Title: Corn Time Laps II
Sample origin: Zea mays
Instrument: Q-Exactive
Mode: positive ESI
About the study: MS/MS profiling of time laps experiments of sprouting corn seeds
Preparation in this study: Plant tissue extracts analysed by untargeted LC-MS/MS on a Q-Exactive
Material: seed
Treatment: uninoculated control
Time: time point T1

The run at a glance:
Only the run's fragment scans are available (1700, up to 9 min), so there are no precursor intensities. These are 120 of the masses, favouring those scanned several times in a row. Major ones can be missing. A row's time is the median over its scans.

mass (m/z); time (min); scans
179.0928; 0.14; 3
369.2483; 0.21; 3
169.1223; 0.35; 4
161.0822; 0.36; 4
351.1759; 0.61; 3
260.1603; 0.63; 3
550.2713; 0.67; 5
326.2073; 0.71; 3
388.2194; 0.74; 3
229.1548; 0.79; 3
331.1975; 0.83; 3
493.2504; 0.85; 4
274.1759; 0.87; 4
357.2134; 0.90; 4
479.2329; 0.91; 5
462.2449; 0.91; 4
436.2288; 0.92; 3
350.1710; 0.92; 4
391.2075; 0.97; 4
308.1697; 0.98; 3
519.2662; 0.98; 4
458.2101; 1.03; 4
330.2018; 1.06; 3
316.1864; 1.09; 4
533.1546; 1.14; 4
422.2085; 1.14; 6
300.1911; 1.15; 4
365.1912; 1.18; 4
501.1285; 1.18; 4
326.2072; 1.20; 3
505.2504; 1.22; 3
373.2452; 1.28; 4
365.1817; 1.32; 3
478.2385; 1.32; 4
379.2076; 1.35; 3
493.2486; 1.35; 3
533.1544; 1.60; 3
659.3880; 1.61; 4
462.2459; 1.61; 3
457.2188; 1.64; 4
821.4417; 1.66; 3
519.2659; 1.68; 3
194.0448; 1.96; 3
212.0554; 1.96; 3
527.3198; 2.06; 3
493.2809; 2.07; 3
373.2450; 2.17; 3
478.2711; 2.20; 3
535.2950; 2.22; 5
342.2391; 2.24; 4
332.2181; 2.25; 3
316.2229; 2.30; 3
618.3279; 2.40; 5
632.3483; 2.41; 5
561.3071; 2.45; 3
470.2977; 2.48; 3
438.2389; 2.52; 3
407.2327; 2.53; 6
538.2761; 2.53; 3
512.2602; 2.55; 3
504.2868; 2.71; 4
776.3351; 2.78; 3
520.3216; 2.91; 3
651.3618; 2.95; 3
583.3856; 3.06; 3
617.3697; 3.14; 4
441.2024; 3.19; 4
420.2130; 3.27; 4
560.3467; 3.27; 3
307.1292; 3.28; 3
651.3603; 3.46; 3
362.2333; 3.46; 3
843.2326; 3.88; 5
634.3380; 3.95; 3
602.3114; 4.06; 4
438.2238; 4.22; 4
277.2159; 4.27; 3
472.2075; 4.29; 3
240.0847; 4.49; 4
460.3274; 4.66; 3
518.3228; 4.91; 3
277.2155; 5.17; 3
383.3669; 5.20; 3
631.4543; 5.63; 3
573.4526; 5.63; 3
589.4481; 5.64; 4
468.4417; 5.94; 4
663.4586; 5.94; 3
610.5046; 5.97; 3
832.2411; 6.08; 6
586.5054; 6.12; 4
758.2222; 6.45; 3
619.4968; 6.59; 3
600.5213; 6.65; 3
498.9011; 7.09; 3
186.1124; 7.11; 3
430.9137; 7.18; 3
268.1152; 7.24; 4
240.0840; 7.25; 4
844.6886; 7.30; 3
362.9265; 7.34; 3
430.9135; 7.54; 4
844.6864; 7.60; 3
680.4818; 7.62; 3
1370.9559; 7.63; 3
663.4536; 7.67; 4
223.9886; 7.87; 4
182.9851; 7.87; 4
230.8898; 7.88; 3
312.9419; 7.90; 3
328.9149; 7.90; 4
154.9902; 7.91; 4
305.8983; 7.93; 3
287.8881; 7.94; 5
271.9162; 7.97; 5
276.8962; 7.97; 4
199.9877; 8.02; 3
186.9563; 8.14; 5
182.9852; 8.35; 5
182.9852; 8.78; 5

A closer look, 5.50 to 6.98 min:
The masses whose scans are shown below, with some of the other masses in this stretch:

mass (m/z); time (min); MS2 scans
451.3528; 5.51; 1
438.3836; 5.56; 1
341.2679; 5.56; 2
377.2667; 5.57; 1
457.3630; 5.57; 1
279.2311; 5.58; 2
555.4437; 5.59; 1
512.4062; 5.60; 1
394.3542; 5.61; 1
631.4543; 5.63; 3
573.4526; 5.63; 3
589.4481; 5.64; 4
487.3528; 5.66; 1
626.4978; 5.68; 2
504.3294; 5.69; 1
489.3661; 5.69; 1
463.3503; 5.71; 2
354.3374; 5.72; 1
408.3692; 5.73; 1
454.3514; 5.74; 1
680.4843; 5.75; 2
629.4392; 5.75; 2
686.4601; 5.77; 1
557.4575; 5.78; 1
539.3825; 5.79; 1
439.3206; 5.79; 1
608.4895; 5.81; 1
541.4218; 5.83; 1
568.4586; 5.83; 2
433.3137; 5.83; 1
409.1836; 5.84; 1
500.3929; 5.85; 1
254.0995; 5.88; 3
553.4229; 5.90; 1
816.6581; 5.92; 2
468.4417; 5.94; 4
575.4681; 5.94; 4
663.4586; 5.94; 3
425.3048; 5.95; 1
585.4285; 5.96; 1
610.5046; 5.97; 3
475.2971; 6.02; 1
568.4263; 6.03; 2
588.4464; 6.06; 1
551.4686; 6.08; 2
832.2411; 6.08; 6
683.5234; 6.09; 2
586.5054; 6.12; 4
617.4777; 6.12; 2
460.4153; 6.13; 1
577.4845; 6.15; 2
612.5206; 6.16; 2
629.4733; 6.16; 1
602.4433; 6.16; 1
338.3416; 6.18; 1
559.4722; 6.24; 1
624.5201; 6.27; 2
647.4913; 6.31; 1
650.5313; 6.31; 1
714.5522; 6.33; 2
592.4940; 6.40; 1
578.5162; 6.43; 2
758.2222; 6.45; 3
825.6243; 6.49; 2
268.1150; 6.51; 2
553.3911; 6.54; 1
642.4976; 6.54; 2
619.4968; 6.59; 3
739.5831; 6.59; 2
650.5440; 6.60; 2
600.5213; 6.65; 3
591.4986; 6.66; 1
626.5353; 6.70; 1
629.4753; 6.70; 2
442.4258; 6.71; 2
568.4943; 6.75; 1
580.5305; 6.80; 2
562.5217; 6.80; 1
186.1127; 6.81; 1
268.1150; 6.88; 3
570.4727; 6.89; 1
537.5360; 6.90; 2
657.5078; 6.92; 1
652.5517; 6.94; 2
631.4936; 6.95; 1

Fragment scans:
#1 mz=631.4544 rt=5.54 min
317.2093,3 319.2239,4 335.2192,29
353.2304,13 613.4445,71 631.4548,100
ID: Ion C36H64NaO7+, likely [M+Na]+ of C36H64O7; structure open. Confidence 0.89.
Assigned peaks:
m/z 631.4548 precursor
m/z 613.4445 C36H62NaO6+
m/z 353.2304 C18H34NaO5+
m/z 335.2192 C18H32NaO4+
m/z 319.2239 C18H32NaO3+
m/z 317.2093 C18H30NaO3+

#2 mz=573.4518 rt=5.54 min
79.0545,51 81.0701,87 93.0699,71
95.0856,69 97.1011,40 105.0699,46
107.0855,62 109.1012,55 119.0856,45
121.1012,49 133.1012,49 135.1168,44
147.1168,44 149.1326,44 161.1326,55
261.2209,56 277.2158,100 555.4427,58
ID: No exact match. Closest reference: a known compound, CC(=O)OC(C)(C)C1CCC(C)(C2CCC3(C)C2CCC2C4(C)CCC(O)C(C)(C)C4CCC23C)O1 ([M+H]+ 503.4095), shifted by +70.0419 (+C4H6O). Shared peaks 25, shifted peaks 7. So [M+H]+ of C36H60O5. The scaffold is a hypothesis.
Assigned peaks:
m/z 555.4427 C36H59O4+
m/z 277.2158 C18H29O2+
m/z 261.2209 C18H29O+
m/z 161.1326 C12H17+
m/z 149.1326 C11H17+
m/z 147.1168 C11H15+
m/z 135.1168 C10H15+
m/z 133.1012 C10H13+
m/z 121.1012 C9H13+
m/z 119.0856 C9H11+
m/z 109.1012 C8H13+
m/z 107.0855 C8H11+
m/z 105.0699 C8H9+
m/z 97.1011 C7H13+
m/z 95.0856 C7H11+
m/z 93.0699 C7H9+
m/z 81.0701 C6H9+

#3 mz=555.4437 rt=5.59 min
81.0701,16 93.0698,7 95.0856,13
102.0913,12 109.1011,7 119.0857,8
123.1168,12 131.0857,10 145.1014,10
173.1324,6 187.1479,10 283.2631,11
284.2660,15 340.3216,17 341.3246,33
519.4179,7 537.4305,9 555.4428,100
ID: Appears at about the same time as scan 2, and together they fit one molecule, C36H60O5, as [M+H]+ there and [M+H-H2O]+ here. Without that clue: Small ions: 173.1324 C13H17+, 145.1014 C11H13+, 131.0857 C10H11+, 123.1168 C9H15+, 119.0857 C9H11+, 109.1011 C8H13+, 95.0856 C7H11+, 93.0698 C7H9+, 81.0701 C6H9+. Formula: undetermined. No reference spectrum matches.

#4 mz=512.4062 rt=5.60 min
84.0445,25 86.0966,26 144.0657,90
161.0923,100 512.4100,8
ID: Ion formula probably C28H54N3O5+. Another ion of the same compound would help confirm this. Confidence 0.63.
Assigned peaks:
m/z 512.4100 precursor
m/z 161.0923 C6H13N2O3+
m/z 144.0657 C6H10NO3+
m/z 86.0966 C5H12N+
m/z 84.0445 C4H6NO+

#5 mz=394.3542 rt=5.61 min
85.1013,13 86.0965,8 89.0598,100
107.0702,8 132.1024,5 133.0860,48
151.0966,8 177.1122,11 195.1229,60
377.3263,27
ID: Ion C21H48NO5+, likely [M+NH4]+ of C21H44O5; structure open. Confidence 0.95.
Candidates for C21H44O5 [M+NH4]+, with the chance of each:
2-[2-[2-(2-tridecoxyethoxy)ethoxy]ethoxy]ethanol, CCCCCCCCCCCCCOCCOCCOCCOCCO: 0.13
2-[2-[2-(2-tridecan-7-yloxyethoxy)ethoxy]ethoxy]ethanol, CCCCCCC(CCCCCC)OCCOCCOCCOCCO: 0.06
CCCCCCCCCCCC(C)OCCOCCOCCOCCO (in silico): 0.04
none of these: 0.77
Assigned peaks:
m/z 377.3263 C21H45O5+
m/z 195.1229 C8H19O5+
m/z 151.0966 C6H15O4+
m/z 107.0702 C4H11O3+
m/z 85.1013 C6H13+

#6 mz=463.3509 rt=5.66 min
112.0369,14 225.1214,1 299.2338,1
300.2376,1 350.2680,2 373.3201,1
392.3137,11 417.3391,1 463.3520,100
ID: Ion C25H48N2NaO4+, likely [M+Na]+ of C25H48N2O4; structure open. Confidence 0.99.
Candidates for C25H48N2O4 [M+Na]+, with the chance of each:
CCCCCCCCCCCCCCCC(=O)NC(C(=O)NC(C)C(=O)O)C(C)CC (in silico): 0.07
CCCCCCCCCCCCCCCC(=O)NC(CC(C)C)C(=O)NC(C)C(=O)O (in silico): 0.06
none of these: 0.87
Assigned peaks:
m/z 463.3520 precursor
m/z 392.3137 C22H43NNaO3+
m/z 225.1214 C9H18N2NaO3+
m/z 112.0369 C3H7NNaO2+

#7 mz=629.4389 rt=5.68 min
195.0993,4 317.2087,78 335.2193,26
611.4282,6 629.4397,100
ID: Ion C36H62NaO7+, likely [M+Na]+ of C36H62O7; structure open. Confidence 0.84.
Assigned peaks:
m/z 629.4397 precursor
m/z 611.4282 C36H60NaO6+
m/z 335.2193 C18H32NaO4+
m/z 317.2087 C18H30NaO3+
m/z 195.0993 C9H16NaO3+

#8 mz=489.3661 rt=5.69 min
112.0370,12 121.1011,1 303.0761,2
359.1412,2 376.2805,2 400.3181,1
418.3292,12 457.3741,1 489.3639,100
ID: Ion C27H50N2NaO4+, likely [M+Na]+ of C27H50N2O4; structure open. Confidence 0.99.
Candidates for C27H50N2O4 [M+Na]+, with the chance of each:
CCCCCCCCC=CCCCCCCCC(=O)NC(C(=O)NC(C)C(=O)O)C(C)CC (in silico): 0.08
none of these: 0.92
Assigned peaks:
m/z 489.3639 precursor
m/z 418.3292 C24H45NNaO3+
m/z 400.3181 C24H43NNaO2+
m/z 376.2805 C21H39NNaO3+
m/z 121.1011 C9H13+
m/z 112.0370 C3H7NNaO2+

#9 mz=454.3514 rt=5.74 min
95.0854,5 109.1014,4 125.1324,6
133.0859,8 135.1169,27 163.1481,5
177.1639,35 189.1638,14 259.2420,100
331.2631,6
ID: Ion C26H48NO5+, likely [M+NH4]+ of C26H44O5; structure open. Confidence 0.96.
Candidates for C26H44O5 [M+NH4]+, with the chance of each:
CC(C)C1=CC2CCC3C(C)(C(=O)OCCOCCOCCO)CCCC3(C)C2CC1 (in silico): 0.12
none of these: 0.88
Assigned peaks:
m/z 259.2420 C19H31+
m/z 189.1638 C14H21+
m/z 177.1639 C13H21+
m/z 163.1481 C12H19+
m/z 135.1169 C10H15+
m/z 125.1324 C9H17+
m/z 109.1014 C8H13+
m/z 95.0854 C7H11+

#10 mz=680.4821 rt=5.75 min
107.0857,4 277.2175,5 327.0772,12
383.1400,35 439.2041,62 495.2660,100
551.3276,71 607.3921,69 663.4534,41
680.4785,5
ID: Tris(2,4-di-tert-butylphenyl)phosphate, CC(C)(C)c1ccc(OP(=O)(Oc2ccc(C(C)(C)C)cc2C(C)(C)C)Oc2ccc(C(C)(C)C)cc2C(C)(C)C)c(C(C)(C)C)c1 or a close isomer (C42H63O4P, [M+NH4]+). Confidence 0.91.
Candidates for C42H63O4P [M+NH4]+, with the chance of each:
Tris(2,4-di-tert-butylphenyl)phosphate, CC(C)(C)c1ccc(OP(=O)(Oc2ccc(C(C)(C)C)cc2C(C)(C)C)Oc2ccc(C(C)(C)C)cc2C(C)(C)C)c(C(C)(C)C)c1: 0.43
none of these: 0.57
Assigned peaks:
m/z 680.4785 precursor
m/z 663.4534 C42H64O4P+
m/z 607.3921 C38H56O4P+
m/z 551.3276 C34H48O4P+
m/z 495.2660 C30H40O4P+
m/z 439.2041 C26H32O4P+
m/z 383.1400 C22H24O4P+
m/z 327.0772 C18H16O4P+
m/z 107.0857 C8H11+

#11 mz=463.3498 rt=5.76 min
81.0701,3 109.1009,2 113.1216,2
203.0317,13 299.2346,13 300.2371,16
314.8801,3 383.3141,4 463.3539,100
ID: Small ions: 109.1009 C8H13+, 81.0701 C6H9+. Formula: undetermined. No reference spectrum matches.

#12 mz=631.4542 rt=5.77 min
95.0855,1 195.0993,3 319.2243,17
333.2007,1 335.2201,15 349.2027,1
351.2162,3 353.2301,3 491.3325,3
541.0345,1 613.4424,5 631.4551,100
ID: Ion C36H64NaO7+, likely [M+Na]+ of C36H64O7; structure open. Confidence 0.82.
Assigned peaks:
m/z 631.4551 precursor
m/z 613.4424 C36H62NaO6+
m/z 491.3325 C27H48NaO6+
m/z 353.2301 C18H34NaO5+
m/z 349.2027 C20H29O5+
m/z 319.2243 C18H32NaO3+
m/z 195.0993 C9H16NaO3+
m/z 95.0855 C7H11+

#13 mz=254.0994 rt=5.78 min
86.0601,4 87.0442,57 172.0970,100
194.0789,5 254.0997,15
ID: [M+Na]+ of C10H17NO5; best candidate, uncertain: 2-[acetyl(2-acetyloxyethyl)amino]ethyl acetate, CC(=O)OCCN(CCOC(C)=O)C(C)=O. Confidence 0.65.
Candidates for C10H17NO5 [M+Na]+, with the chance of each:
2-[acetyl(2-acetyloxyethyl)amino]ethyl acetate, CC(=O)OCCN(CCOC(C)=O)C(C)=O: 0.65
none of these: 0.35
Assigned peaks:
m/z 254.0997 precursor
m/z 194.0789 C8H13NNaO3+
m/z 172.0970 C8H14NO3+
m/z 87.0442 C4H7O2+
m/z 86.0601 C4H8NO+

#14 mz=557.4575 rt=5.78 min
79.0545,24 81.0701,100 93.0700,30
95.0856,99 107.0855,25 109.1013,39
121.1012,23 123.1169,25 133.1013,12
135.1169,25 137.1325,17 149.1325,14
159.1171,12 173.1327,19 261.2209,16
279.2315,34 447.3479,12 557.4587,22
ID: Composition C36H61O4+; not identified further. Confidence 1.00.
Assigned peaks:
m/z 557.4587 precursor
m/z 447.3479 C28H47O4+
m/z 279.2315 C18H31O2+
m/z 261.2209 C18H29O+
m/z 173.1327 C13H17+
m/z 159.1171 C12H15+
m/z 149.1325 C11H17+
m/z 137.1325 C10H17+
m/z 135.1169 C10H15+
m/z 133.1013 C10H13+
m/z 123.1169 C9H15+
m/z 121.1012 C9H13+
m/z 109.1013 C8H13+
m/z 107.0855 C8H11+
m/z 95.0856 C7H11+
m/z 93.0700 C7H9+
m/z 81.0701 C6H9+
m/z 79.0545 C6H7+

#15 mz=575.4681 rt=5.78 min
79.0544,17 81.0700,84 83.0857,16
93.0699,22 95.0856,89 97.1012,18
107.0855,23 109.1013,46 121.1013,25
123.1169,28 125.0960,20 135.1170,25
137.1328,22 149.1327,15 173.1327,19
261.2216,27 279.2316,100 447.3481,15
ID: Ion formula probably C36H63O5+. Confidence 0.78.
Assigned peaks:
m/z 447.3481 C28H47O4+
m/z 279.2316 C18H31O2+
m/z 261.2216 C18H29O+
m/z 173.1327 C13H17+
m/z 149.1327 C11H17+
m/z 137.1328 C10H17+
m/z 135.1170 C10H15+
m/z 125.0960 C8H13O+
m/z 123.1169 C9H15+
m/z 121.1013 C9H13+
m/z 109.1013 C8H13+
m/z 107.0855 C8H11+
m/z 97.1012 C7H13+
m/z 95.0856 C7H11+
m/z 93.0699 C7H9+
m/z 83.0857 C6H11+
m/z 81.0700 C6H9+
m/z 79.0544 C6H7+

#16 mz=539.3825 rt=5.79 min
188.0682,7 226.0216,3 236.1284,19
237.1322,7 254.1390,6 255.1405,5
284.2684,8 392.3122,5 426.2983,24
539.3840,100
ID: Ion C31H52N2NaO4+, likely [M+Na]+ of C31H52N2O4; structure open. Confidence 0.99.
Assigned peaks:
m/z 539.3840 precursor
m/z 392.3122 C22H43NNaO3+
m/z 254.1390 C13H20NO4+
m/z 236.1284 C13H18NO3+
m/z 188.0682 C9H11NNaO2+

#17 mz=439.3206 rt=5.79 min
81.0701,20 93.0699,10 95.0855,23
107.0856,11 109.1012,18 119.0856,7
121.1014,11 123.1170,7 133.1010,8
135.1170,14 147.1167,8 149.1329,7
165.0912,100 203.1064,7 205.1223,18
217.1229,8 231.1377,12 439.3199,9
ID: Composition C29H43O3+; not identified further. Confidence 1.00. Likely class: Prenol lipids.
Assigned peaks:
m/z 439.3199 precursor
m/z 231.1377 C15H19O2+
m/z 217.1229 C14H17O2+
m/z 205.1223 C13H17O2+
m/z 203.1064 C13H15O2+
m/z 165.0912 C10H13O2+
m/z 149.1329 C11H17+
m/z 147.1167 C11H15+
m/z 135.1170 C10H15+
m/z 133.1010 C10H13+
m/z 123.1170 C9H15+
m/z 121.1014 C9H13+
m/z 119.0856 C9H11+
m/z 109.1012 C8H13+
m/z 107.0856 C8H11+
m/z 95.0855 C7H11+
m/z 93.0699 C7H9+
m/z 81.0701 C6H9+

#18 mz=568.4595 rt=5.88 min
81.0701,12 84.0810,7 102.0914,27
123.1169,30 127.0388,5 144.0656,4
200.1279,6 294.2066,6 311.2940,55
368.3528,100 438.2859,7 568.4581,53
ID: Ion C33H62NO6+, likely [M+H]+ of C33H61NO6; structure open. Confidence 0.96. Likely class: Fatty Acyls.
Candidates for C33H61NO6 [M+H]+, with the chance of each:
CCCCCCCCCCCCCCCCCC(=O)OCCN1C(C)(C)CC(OC(=O)CCC(=O)O)CC1(C)C (in silico): 0.22
none of these: 0.78
Assigned peaks:
m/z 568.4581 precursor
m/z 368.3528 C23H46NO2+
m/z 311.2940 C20H39O2+
m/z 294.2066 C17H28NO3+
m/z 200.1279 C10H18NO3+
m/z 144.0656 C6H10NO3+
m/z 127.0388 C6H7O3+
m/z 123.1169 C9H15+
m/z 102.0914 C5H12NO+
m/z 84.0810 C5H10N+
m/z 81.0701 C6H9+

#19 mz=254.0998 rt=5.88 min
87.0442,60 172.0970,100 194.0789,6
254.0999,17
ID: [M+Na]+ of C10H17NO5; best candidate, uncertain: 2-[acetyl(2-acetyloxyethyl)amino]ethyl acetate, CC(=O)OCCN(CCOC(C)=O)C(C)=O. Confidence 0.65.
Candidates for C10H17NO5 [M+Na]+, with the chance of each:
2-[acetyl(2-acetyloxyethyl)amino]ethyl acetate, CC(=O)OCCN(CCOC(C)=O)C(C)=O: 0.65
none of these: 0.35
Assigned peaks:
m/z 254.0999 precursor
m/z 194.0789 C8H13NNaO3+
m/z 172.0970 C8H14NO3+
m/z 87.0442 C4H7O2+

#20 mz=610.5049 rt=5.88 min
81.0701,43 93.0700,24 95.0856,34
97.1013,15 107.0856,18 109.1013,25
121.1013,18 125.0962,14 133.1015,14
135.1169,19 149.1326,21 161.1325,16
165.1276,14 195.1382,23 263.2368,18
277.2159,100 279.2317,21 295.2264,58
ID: Ion C36H68NO6+, likely [M+NH4]+ of C36H64O6; structure open. Confidence 0.76.
Assigned peaks:
m/z 295.2264 C18H31O3+
m/z 279.2317 C18H31O2+
m/z 277.2159 C18H29O2+
m/z 263.2368 C18H31O+
m/z 195.1382 C12H19O2+
m/z 165.1276 C11H17O+
m/z 161.1325 C12H17+
m/z 149.1326 C11H17+
m/z 135.1169 C10H15+
m/z 133.1015 C10H13+
m/z 125.0962 C8H13O+
m/z 121.1013 C9H13+
m/z 109.1013 C8H13+
m/z 107.0856 C8H11+
m/z 97.1013 C7H13+
m/z 95.0856 C7H11+
m/z 93.0700 C7H9+
m/z 81.0701 C6H9+

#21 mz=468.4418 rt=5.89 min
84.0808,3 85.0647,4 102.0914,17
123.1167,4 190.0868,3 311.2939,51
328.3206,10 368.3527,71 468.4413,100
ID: [M+H]+ of C29H57NO3; probably CCCCCCCCCCCCCCCCCC(=O)OCCN1C(C)(C)CC(O)CC1(C)C or a near isomer. Confidence 0.71.
Assigned peaks:
m/z 468.4413 precursor
m/z 368.3527 C23H46NO2+
m/z 328.3206 C20H42NO2+
m/z 311.2939 C20H39O2+
m/z 123.1167 C9H15+
m/z 102.0914 C5H12NO+
m/z 85.0647 C5H9O+
m/z 84.0808 C5H10N+

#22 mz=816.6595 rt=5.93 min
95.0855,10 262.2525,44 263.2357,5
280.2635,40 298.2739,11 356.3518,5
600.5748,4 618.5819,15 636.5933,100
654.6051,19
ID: Tentatively the lipid HexCer 40:1;O4 (C46H89NO10, [M+H]+). Confidence 0.67.
Assigned peaks:
m/z 654.6051 C40H80NO5+
m/z 636.5933 C40H78NO4+
m/z 618.5819 C40H76NO3+
m/z 356.3518 C22H46NO2+
m/z 298.2739 C18H36NO2+
m/z 280.2635 C18H34NO+
m/z 263.2357 C18H31O+
m/z 262.2525 C18H32N+
m/z 95.0855 C7H11+

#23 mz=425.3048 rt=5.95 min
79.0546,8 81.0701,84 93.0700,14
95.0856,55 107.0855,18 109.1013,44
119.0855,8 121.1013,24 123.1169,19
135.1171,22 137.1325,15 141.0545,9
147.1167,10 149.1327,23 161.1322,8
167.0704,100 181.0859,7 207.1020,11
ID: Composition C28H41O3+; not identified further. Confidence 1.00. Likely class: Prenol lipids.
Candidates for C28H40O3 [M+H]+, with the chance of each:
COC1=CC(=O)C(C)=C(CC=C(C)CCC=C(C)CCC=C(C)CCC=C(C)C)C1=O: 0.26
none of these: 0.74
Assigned peaks:
m/z 207.1020 C12H15O3+
m/z 181.0859 C10H13O3+
m/z 167.0704 C9H11O3+
m/z 161.1322 C12H17+
m/z 149.1327 C11H17+
m/z 147.1167 C11H15+
m/z 141.0545 C7H9O3+
m/z 137.1325 C10H17+
m/z 135.1171 C10H15+
m/z 123.1169 C9H15+
m/z 121.1013 C9H13+
m/z 119.0855 C9H11+
m/z 109.1013 C8H13+
m/z 107.0855 C8H11+
m/z 95.0856 C7H11+
m/z 93.0700 C7H9+
m/z 81.0701 C6H9+
m/z 79.0546 C6H7+

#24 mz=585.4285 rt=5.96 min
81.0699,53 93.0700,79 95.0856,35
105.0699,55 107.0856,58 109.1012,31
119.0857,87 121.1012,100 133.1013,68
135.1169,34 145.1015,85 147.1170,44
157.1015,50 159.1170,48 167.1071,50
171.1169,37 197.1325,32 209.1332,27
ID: Formula C40H56O3, ion [M+H]+. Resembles Antheraxanthin (CC(C=CC=C(C)C=CC1=C(C)CC(O)CC1(C)C)=CC=CC=C(C)C=CC=C(C)C=CC12OC1(C)CC(O)CC2(C)C) but not peak for peak; possibly an isomer.
Assigned peaks:
m/z 209.1332 C16H17+
m/z 197.1325 C15H17+
m/z 171.1169 C13H15+
m/z 159.1170 C12H15+
m/z 157.1015 C12H13+
m/z 147.1170 C11H15+
m/z 145.1015 C11H13+
m/z 135.1169 C10H15+
m/z 133.1013 C10H13+
m/z 121.1012 C9H13+
m/z 119.0857 C9H11+
m/z 109.1012 C8H13+
m/z 107.0856 C8H11+
m/z 105.0699 C8H9+
m/z 95.0856 C7H11+
m/z 93.0700 C7H9+

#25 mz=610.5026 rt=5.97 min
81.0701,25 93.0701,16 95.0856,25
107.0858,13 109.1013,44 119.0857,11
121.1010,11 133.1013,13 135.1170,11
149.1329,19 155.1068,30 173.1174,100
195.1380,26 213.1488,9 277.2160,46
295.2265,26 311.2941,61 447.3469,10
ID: Ion C36H68NO6+, likely [M+NH4]+ of C36H64O6; structure open. Confidence 0.97.
Assigned peaks:
m/z 311.2941 C20H39O2+
m/z 295.2265 C18H31O3+
m/z 277.2160 C18H29O2+
m/z 213.1488 C12H21O3+
m/z 195.1380 C12H19O2+
m/z 173.1174 C9H17O3+
m/z 155.1068 C9H15O2+
m/z 149.1329 C11H17+
m/z 135.1170 C10H15+
m/z 133.1013 C10H13+
m/z 121.1010 C9H13+
m/z 119.0857 C9H11+
m/z 109.1013 C8H13+
m/z 107.0858 C8H11+
m/z 95.0856 C7H11+
m/z 93.0701 C7H9+
m/z 81.0701 C6H9+

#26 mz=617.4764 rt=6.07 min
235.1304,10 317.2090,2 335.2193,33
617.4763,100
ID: Ion C36H66NaO6+, likely [M+Na]+ of C36H66O6; structure open. Confidence 0.90.
Assigned peaks:
m/z 617.4763 precursor
m/z 335.2193 C18H32NaO4+
m/z 317.2090 C18H30NaO3+
m/z 235.1304 C12H20NaO3+

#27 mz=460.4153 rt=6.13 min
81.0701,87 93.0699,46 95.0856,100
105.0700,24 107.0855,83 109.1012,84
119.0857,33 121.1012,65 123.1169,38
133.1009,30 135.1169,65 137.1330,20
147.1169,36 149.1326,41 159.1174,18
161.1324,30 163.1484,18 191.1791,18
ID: Ion C30H54NO2+, likely [M+NH4]+ of C30H50O2; structure open. Confidence 0.95.
Candidates for C30H50O2 [M+NH4]+, with the chance of each:
diepoxysqualene, CC(=CCCC=C(C)CCC=C(C)CCC1OC1(C)C)CCC=C(C)CCC1OC1(C)C: 0.20
CC(=CCCC=C(C)CCC1OC1(C)C)CCC=C(C)CCC=C(C)CCC1OC1(C)C: 0.03
none of these: 0.77
Assigned peaks:
m/z 191.1791 C14H23+
m/z 163.1484 C12H19+
m/z 161.1324 C12H17+
m/z 159.1174 C12H15+
m/z 149.1326 C11H17+
m/z 147.1169 C11H15+
m/z 137.1330 C10H17+
m/z 135.1169 C10H15+
m/z 133.1009 C10H13+
m/z 123.1169 C9H15+
m/z 121.1012 C9H13+
m/z 119.0857 C9H11+
m/z 109.1012 C8H13+
m/z 107.0855 C8H11+
m/z 105.0700 C8H9+
m/z 95.0856 C7H11+
m/z 93.0699 C7H9+
m/z 81.0701 C6H9+

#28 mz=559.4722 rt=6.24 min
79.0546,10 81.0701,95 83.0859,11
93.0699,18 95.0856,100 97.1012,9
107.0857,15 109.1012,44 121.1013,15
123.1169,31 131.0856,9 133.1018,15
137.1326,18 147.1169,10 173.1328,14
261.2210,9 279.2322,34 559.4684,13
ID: Ion formula probably C36H63O4+. Confidence 0.82.
Assigned peaks:
m/z 559.4684 precursor
m/z 279.2322 C18H31O2+
m/z 261.2210 C18H29O+
m/z 173.1328 C13H17+
m/z 147.1169 C11H15+
m/z 137.1326 C10H17+
m/z 133.1018 C10H13+
m/z 131.0856 C10H11+
m/z 123.1169 C9H15+
m/z 121.1013 C9H13+
m/z 109.1012 C8H13+
m/z 107.0857 C8H11+
m/z 97.1012 C7H13+
m/z 95.0856 C7H11+
m/z 93.0699 C7H9+
m/z 83.0859 C6H11+
m/z 81.0701 C6H9+
m/z 79.0546 C6H7+

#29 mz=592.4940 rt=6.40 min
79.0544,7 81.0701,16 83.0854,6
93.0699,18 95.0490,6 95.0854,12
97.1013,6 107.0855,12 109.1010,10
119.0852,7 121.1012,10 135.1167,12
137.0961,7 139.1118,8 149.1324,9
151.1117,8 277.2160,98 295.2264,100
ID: Ion C36H66NO5+, likely [M+NH4]+ of C36H62O5; structure open. Confidence 0.85.
Assigned peaks:
m/z 295.2264 C18H31O3+
m/z 277.2160 C18H29O2+
m/z 151.1117 C10H15O+
m/z 149.1324 C11H17+
m/z 139.1118 C9H15O+
m/z 137.0961 C9H13O+
m/z 135.1167 C10H15+
m/z 121.1012 C9H13+
m/z 119.0852 C9H11+
m/z 109.1010 C8H13+
m/z 107.0855 C8H11+
m/z 97.1013 C7H13+
m/z 95.0854 C7H11+
m/z 95.0490 C6H7O+
m/z 93.0699 C7H9+
m/z 83.0854 C6H11+
m/z 81.0701 C6H9+
m/z 79.0544 C6H7+

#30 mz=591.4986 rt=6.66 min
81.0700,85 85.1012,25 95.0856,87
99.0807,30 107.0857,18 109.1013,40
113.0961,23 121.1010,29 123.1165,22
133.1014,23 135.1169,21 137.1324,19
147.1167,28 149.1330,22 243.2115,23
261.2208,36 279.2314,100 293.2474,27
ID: Ion formula probably C37H67O5+. Confidence 0.80.
Assigned peaks:
m/z 293.2474 C19H33O2+
m/z 279.2314 C18H31O2+
m/z 261.2208 C18H29O+
m/z 243.2115 C18H27+
m/z 149.1330 C11H17+
m/z 147.1167 C11H15+
m/z 137.1324 C10H17+
m/z 135.1169 C10H15+
m/z 133.1014 C10H13+
m/z 123.1165 C9H15+
m/z 121.1010 C9H13+
m/z 113.0961 C7H13O+
m/z 109.1013 C8H13+
m/z 107.0857 C8H11+
m/z 99.0807 C6H11O+
m/z 95.0856 C7H11+
m/z 85.1012 C6H13+
m/z 81.0700 C6H9+

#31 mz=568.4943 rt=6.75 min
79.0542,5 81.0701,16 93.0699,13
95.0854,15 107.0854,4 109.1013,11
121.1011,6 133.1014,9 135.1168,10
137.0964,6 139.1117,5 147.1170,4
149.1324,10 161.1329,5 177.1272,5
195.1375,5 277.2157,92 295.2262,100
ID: Ion C34H66NO5+, likely [M+NH4]+ of C34H62O5; structure open. Confidence 0.81.
Assigned peaks:
m/z 295.2262 C18H31O3+
m/z 277.2157 C18H29O2+
m/z 195.1375 C12H19O2+
m/z 177.1272 C12H17O+
m/z 161.1329 C12H17+
m/z 149.1324 C11H17+
m/z 147.1170 C11H15+
m/z 139.1117 C9H15O+
m/z 137.0964 C9H13O+
m/z 135.1168 C10H15+
m/z 133.1014 C10H13+
m/z 121.1011 C9H13+
m/z 109.1013 C8H13+
m/z 107.0854 C8H11+
m/z 95.0854 C7H11+
m/z 93.0699 C7H9+
m/z 81.0701 C6H9+
m/z 79.0542 C6H7+

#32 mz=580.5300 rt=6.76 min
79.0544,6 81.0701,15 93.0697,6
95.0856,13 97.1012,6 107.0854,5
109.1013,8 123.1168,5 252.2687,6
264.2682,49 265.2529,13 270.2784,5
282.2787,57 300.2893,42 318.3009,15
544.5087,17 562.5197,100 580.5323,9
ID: Tentatively the lipid Cer 36:2;O3 (C36H69NO4, [M+H]+). Confidence 0.65.
Assigned peaks:
m/z 580.5323 precursor
m/z 562.5197 C36H68NO3+
m/z 544.5087 C36H66NO2+
m/z 318.3009 C18H40NO3+
m/z 300.2893 C18H38NO2+
m/z 282.2787 C18H36NO+
m/z 270.2784 C17H36NO+
m/z 265.2529 C18H33O+
m/z 264.2682 C18H34N+
m/z 252.2687 C17H34N+
m/z 123.1168 C9H15+
m/z 109.1013 C8H13+
m/z 107.0854 C8H11+
m/z 97.1012 C7H13+
m/z 95.0856 C7H11+
m/z 93.0697 C7H9+
m/z 81.0701 C6H9+
m/z 79.0544 C6H7+

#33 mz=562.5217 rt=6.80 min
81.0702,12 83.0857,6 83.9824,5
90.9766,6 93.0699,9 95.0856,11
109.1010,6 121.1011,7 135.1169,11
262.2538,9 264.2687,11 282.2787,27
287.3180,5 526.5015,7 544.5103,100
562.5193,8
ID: Elutes with scan 32, and together they fit one molecule, C36H69NO4, as [M+H]+ there and [M+H-H2O]+ here. Going by this scan only: Mass differences fit H2O to 544.5103. Candidate ion formulas, none certain: C36H68NO3+, score 0.78. Top candidate: [M+H]+ of C36H67NO3. Assuming C36H68NO3+: fragment formulas: 544.5103 C36H66NO2+, 282.2787 C18H36NO+, 264.2687 C18H34N+, 262.2538 C18H32N+, 135.1169 C10H15+, 121.1011 C9H13+, 109.1010 C8H13+, 95.0856 C7H11+, 93.0699 C7H9+, 83.0857 C6H11+, 81.0702 C6H9+. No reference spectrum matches. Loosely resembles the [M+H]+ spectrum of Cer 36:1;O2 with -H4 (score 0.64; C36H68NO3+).

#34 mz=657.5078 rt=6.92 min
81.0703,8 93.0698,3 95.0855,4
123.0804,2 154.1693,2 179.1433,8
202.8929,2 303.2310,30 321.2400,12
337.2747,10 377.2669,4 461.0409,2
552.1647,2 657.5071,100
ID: Composition C41H69O6+; not identified further. Confidence 1.00.
Assigned peaks:
m/z 657.5071 precursor
m/z 377.2669 C23H37O4+
m/z 337.2747 C21H37O3+
m/z 303.2310 C20H31O2+
m/z 179.1433 C12H19O+
m/z 123.0804 C8H11O+
m/z 95.0855 C7H11+
m/z 93.0698 C7H9+
m/z 81.0703 C6H9+

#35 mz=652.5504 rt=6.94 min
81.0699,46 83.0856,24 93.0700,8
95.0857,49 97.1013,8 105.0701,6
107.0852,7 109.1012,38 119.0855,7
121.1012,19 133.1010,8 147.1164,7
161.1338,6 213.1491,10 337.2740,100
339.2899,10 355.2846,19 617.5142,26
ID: Composition C39H74NO6+; not identified further. Confidence 1.00.
Assigned peaks:
m/z 617.5142 C39H69O5+
m/z 355.2846 C21H39O4+
m/z 339.2899 C21H39O3+
m/z 337.2740 C21H37O3+
m/z 213.1491 C12H21O3+
m/z 147.1164 C11H15+
m/z 133.1010 C10H13+
m/z 121.1012 C9H13+
m/z 119.0855 C9H11+
m/z 109.1012 C8H13+
m/z 107.0852 C8H11+
m/z 105.0701 C8H9+
m/z 97.1013 C7H13+
m/z 95.0857 C7H11+
m/z 93.0700 C7H9+
m/z 83.0856 C6H11+
m/z 81.0699 C6H9+

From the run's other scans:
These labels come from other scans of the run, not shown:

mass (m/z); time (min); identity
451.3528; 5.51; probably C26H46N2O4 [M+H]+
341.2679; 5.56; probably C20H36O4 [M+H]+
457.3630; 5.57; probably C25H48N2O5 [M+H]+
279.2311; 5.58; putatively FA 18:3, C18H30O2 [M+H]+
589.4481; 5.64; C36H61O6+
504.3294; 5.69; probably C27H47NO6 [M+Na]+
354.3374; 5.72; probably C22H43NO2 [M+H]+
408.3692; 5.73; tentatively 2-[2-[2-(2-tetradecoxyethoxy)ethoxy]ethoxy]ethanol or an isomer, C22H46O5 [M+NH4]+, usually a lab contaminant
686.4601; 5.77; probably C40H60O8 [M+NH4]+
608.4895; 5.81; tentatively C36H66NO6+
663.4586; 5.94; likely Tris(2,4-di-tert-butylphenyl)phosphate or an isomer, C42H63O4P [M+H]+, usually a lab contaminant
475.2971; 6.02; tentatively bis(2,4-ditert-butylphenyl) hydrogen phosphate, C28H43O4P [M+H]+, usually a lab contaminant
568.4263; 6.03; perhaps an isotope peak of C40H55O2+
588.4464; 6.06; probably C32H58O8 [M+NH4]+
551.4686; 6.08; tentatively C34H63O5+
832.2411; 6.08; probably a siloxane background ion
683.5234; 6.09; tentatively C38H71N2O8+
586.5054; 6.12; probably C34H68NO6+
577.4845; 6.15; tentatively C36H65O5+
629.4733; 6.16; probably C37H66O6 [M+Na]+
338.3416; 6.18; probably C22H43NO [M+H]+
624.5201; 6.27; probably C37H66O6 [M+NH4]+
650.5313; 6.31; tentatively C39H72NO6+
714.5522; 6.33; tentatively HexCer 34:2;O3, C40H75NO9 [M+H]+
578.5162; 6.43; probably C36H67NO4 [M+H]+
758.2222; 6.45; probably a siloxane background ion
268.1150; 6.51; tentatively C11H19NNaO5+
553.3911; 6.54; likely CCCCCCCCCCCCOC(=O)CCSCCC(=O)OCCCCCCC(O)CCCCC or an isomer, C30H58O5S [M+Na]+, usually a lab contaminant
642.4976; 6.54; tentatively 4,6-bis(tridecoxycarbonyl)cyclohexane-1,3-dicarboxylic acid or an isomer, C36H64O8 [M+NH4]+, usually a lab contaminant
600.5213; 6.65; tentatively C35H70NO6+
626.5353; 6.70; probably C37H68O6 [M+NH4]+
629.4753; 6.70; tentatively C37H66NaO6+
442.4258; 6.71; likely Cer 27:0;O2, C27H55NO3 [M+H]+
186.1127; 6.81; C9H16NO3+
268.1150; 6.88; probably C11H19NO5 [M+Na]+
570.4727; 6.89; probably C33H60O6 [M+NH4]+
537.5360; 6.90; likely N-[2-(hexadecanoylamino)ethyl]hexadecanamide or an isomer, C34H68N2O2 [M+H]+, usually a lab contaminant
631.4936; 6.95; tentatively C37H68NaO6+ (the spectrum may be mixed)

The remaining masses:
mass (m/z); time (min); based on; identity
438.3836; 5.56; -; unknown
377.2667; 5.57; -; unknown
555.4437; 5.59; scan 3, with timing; probably [M+H-H2O]+ of the molecule that gives 573.4526 (C36H60O5)
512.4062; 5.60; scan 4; tentatively C28H54N3O5+
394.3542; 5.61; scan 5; probably C21H44O5 [M+NH4]+
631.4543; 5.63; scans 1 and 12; probably C36H64O7 [M+Na]+
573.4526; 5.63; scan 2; probably C36H60O5 [M+H]+
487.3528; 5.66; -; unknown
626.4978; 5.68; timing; probably [M+NH4]+ of the molecule that gives 631.4543 (C36H64O7)
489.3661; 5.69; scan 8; probably C27H50N2O4 [M+Na]+
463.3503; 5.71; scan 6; probably C25H48N2O4 [M+Na]+
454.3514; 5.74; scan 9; probably C26H44O5 [M+NH4]+
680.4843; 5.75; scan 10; Tris(2,4-di-tert-butylphenyl)phosphate or an isomer, C42H63O4P [M+NH4]+, usually a lab contaminant
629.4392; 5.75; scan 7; probably C36H62O7 [M+Na]+
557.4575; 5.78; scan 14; C36H61O4+
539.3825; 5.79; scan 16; probably C31H52N2O4 [M+Na]+
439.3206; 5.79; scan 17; C29H43O3+
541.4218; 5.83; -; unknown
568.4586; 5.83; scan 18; probably C33H61NO6 [M+H]+
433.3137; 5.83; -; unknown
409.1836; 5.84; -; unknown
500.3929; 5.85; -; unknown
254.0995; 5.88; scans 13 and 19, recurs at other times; tentatively 2-[acetyl(2-acetyloxyethyl)amino]ethyl acetate, C10H17NO5 [M+Na]+, usually a lab contaminant (perhaps background, or a peak's tail)
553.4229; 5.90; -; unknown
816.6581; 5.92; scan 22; tentatively HexCer 40:1;O4, C46H89NO10 [M+H]+
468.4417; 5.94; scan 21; likely CCCCCCCCCCCCCCCCCC(=O)OCCN1C(C)(C)CC(O)CC1(C)C or an isomer, C29H57NO3 [M+H]+, usually a lab contaminant
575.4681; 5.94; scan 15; tentatively C36H63O5+
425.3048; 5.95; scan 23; C28H41O3+
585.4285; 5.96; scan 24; tentatively Antheraxanthin or an isomer, C40H56O3 [M+H]+
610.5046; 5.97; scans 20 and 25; probably C36H64O6 [M+NH4]+
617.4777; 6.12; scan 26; probably C36H66O6 [M+Na]+
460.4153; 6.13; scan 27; probably C30H50O2 [M+NH4]+
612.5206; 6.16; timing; probably [M+NH4]+ of the molecule that gives 617.4777 (C36H66O6)
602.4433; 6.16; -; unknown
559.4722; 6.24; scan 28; tentatively C36H63O4+
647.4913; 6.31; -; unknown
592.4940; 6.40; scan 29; probably C36H62O5 [M+NH4]+
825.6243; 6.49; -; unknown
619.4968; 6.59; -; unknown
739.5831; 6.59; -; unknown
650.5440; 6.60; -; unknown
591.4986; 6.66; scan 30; tentatively C37H67O5+
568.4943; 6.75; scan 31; probably C34H62O5 [M+NH4]+
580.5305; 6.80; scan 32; tentatively Cer 36:2;O3, C36H69NO4 [M+H]+
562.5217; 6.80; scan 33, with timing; probably [M+H-H2O]+ of the molecule that gives 580.5305 (tentatively Cer 36:2;O3)
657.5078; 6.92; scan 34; C41H69O6+
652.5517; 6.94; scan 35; C39H74NO6+

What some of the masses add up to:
- At 5.63 min, 2 masses probably come from one molecule, C36H64O7: 631.4543 [M+Na]+ and 626.4978 [M+NH4]+.
- At 5.63 min, 2 masses probably come from one molecule, C36H60O5: 573.4526 [M+H]+ and 555.4437 [M+H-H2O]+.
- At 6.12 min, 2 masses probably come from one molecule, C36H66O6: 617.4777 [M+Na]+ and 612.5206 [M+NH4]+.
- At 6.80 min, 2 masses probably come from one molecule, tentatively Cer 36:2;O3 (C36H69NO4): 580.5305 [M+H]+ and 562.5217 [M+H-H2O]+.